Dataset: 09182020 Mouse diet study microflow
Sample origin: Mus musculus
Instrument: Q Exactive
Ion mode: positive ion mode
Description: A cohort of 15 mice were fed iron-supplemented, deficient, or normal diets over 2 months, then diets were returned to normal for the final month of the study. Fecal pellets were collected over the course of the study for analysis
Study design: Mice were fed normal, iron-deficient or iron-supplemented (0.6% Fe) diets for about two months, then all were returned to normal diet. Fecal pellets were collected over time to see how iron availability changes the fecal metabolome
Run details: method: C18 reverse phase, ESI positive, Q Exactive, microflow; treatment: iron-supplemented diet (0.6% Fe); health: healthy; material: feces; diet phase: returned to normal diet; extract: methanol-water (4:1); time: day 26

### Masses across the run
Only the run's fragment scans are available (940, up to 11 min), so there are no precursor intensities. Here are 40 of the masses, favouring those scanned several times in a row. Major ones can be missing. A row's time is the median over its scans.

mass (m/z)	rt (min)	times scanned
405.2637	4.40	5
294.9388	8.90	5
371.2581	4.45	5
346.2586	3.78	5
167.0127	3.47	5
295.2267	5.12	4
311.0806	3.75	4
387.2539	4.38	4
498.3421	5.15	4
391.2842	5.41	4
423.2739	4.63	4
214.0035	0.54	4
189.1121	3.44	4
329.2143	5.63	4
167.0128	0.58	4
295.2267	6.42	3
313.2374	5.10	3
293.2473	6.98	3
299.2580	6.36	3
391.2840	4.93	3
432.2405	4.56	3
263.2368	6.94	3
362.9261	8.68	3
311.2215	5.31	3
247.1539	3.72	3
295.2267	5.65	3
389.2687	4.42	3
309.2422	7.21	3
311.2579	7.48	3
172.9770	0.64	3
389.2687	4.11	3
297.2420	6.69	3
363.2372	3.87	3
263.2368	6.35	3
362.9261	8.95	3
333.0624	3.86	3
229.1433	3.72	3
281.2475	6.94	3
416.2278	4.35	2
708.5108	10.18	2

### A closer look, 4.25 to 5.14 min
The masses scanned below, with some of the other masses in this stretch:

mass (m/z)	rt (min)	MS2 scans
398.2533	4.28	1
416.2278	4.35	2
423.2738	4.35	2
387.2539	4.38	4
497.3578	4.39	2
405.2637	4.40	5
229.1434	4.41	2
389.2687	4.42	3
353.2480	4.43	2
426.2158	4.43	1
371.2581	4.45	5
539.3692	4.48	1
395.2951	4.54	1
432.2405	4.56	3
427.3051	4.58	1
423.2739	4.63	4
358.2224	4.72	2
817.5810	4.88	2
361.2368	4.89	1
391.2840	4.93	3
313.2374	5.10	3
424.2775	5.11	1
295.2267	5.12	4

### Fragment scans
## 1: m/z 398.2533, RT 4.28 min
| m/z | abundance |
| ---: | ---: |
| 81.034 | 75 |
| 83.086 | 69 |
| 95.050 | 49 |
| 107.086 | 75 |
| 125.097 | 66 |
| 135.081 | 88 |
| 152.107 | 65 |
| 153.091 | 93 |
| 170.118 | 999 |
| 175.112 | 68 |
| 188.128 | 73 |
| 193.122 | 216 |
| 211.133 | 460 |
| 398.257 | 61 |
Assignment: Tentative composition C21H36NO6+.
Assigned peaks: 398.257: C21H36NO6+ (precursor); 211.133: C12H19O3+; 193.122: C12H17O2+; 188.128: C9H18NO3+; 175.112: C12H15O+; 170.118: C9H16NO2+; 153.091: C9H13O2+; 152.107: C9H14NO+; 135.081: C9H11O+; 125.097: C8H13O+; 107.086: C8H11+; 95.050: C6H7O+; 83.086: C6H11+; 81.034: C5H5O+

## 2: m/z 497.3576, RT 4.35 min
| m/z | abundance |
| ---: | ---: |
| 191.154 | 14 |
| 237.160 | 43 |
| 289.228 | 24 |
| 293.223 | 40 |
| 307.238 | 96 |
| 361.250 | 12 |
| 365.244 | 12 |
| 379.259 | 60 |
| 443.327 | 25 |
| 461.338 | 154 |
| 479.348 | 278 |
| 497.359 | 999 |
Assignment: Likely formula C27H48N2O6 ([M+H]+, ion C27H49N2O6+).
Assigned peaks: 497.359: C27H49N2O6+ (precursor); 479.348: C27H47N2O5+ (loss of H2O); 461.338: C27H45N2O4+ (loss of 2 H2O); 443.327: C27H43N2O3+ (loss of 3 H2O); 379.259: C21H35N2O4+; 365.244: C20H33N2O4+; 293.223: C17H29N2O2+; 289.228: C18H29N2O+; 237.160: C13H21N2O2+; 191.154: C12H19N2+

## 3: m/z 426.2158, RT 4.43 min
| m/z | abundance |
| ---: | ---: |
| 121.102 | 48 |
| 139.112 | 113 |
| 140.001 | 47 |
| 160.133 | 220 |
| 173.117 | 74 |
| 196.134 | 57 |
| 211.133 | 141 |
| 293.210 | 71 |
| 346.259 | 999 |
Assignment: Formula candidates: C18H36NO8S+, score 0.60. Under C18H36NO8S+: assigned product ions: 346.259 C18H36NO5+, 211.133 C12H19O3+, 196.134 C11H18NO2+, 173.117 C9H17O3+, 160.133 C8H18NO2+, 139.112 C9H15O+.

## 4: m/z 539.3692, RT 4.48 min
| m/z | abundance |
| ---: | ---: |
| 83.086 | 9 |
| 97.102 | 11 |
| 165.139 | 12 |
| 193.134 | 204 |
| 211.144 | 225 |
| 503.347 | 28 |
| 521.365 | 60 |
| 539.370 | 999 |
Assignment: Tentative composition C29H51N2O7+. This scan alone may not settle the call.
Assigned peaks: 539.370: C29H51N2O7+ (precursor); 211.144: C11H19N2O2+; 193.134: C11H17N2O+; 165.139: C10H17N2+; 97.102: C7H13+; 83.086: C6H11+

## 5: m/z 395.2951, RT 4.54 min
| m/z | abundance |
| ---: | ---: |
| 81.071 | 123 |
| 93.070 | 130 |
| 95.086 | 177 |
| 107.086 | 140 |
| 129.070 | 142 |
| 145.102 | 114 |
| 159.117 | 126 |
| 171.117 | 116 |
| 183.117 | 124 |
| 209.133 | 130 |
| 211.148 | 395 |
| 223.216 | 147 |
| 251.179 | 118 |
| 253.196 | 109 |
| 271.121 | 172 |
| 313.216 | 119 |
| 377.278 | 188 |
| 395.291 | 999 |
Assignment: By mass alone: 159.117 C12H15+, 145.102 C11H13+, 129.070 C10H9+, 107.086 C8H11+, 95.086 C7H11+, 93.070 C7H9+, 81.071 C6H9+.

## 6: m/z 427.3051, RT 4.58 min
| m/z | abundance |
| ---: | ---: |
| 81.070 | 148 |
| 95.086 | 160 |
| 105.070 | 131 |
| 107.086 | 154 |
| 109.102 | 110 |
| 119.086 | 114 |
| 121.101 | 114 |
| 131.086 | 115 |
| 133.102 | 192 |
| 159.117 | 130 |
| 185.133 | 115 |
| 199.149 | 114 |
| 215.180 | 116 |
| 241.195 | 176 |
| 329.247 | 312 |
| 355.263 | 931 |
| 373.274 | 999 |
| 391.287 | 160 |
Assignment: Tentative composition C24H43O6+.
Structure candidates for C24H42O6 [M+H]+, most likely first: CC(CCC(O)(O)O)C1CCC2C3C(O)CC4CC(O)CCC4(C)C3CC(O)C12C 0.21; something else 0.79
Assigned peaks: 373.274: C24H37O3+ (loss of 3 H2O); 355.263: C24H35O2+; 215.180: C16H23+; 199.149: C15H19+; 185.133: C14H17+; 159.117: C12H15+; 131.086: C10H11+; 119.086: C9H11+; 109.102: C8H13+; 107.086: C8H11+; 105.070: C8H9+; 95.086: C7H11+; 81.070: C6H9+

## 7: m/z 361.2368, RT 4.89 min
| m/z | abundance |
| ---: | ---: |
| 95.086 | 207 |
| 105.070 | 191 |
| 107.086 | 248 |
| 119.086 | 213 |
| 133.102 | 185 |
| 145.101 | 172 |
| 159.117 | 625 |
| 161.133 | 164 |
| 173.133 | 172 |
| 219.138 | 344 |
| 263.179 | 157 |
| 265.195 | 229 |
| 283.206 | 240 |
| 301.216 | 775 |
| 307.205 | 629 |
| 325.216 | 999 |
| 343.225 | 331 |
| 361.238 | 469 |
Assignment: Ion formula C22H33O4+; adduct and structure open.
Assigned peaks: 361.238: C22H33O4+ (precursor); 283.206: C20H27O+ (loss of C2H6O3); 219.138: C14H19O2+; 173.133: C13H17+; 161.133: C12H17+; 159.117: C12H15+; 145.101: C11H13+; 119.086: C9H11+; 107.086: C8H11+; 105.070: C8H9+; 95.086: C7H11+

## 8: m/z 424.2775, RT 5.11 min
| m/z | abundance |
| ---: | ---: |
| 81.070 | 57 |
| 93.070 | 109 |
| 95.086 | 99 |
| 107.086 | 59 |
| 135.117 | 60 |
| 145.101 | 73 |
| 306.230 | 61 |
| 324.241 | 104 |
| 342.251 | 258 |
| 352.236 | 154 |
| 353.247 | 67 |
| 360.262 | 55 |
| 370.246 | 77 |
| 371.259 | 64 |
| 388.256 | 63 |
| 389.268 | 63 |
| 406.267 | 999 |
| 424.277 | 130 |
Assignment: Ion formula C24H39O6+; adduct and structure open. What was isolated is the M+1 isotope of that ion.

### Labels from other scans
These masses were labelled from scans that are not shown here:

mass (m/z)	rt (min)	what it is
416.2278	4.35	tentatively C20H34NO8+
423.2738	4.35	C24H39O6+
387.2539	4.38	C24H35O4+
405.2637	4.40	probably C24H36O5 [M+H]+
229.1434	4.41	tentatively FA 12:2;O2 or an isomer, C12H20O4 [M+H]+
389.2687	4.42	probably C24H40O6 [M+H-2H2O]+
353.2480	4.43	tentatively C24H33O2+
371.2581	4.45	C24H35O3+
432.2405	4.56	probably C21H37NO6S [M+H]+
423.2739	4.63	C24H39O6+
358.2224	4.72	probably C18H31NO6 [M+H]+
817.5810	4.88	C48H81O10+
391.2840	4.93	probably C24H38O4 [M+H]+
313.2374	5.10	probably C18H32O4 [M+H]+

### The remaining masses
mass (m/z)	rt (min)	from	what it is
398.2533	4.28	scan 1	tentatively C21H36NO6+
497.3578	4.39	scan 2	probably C27H48N2O6 [M+H]+
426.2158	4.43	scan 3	unassigned
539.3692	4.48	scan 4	tentatively C29H51N2O7+
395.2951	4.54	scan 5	unassigned
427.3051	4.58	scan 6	tentatively C24H43O6+
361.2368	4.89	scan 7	C22H33O4+
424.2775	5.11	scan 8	perhaps an isotope peak of C24H39O6+
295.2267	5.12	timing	probably [M+H-H2O]+ of the molecule that gives 313.2374 (C18H32O4)

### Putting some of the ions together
- At 5.10 min, 2 masses probably come from one molecule, C18H32O4: 313.2374 [M+H]+ and 295.2267 [M+H-H2O]+.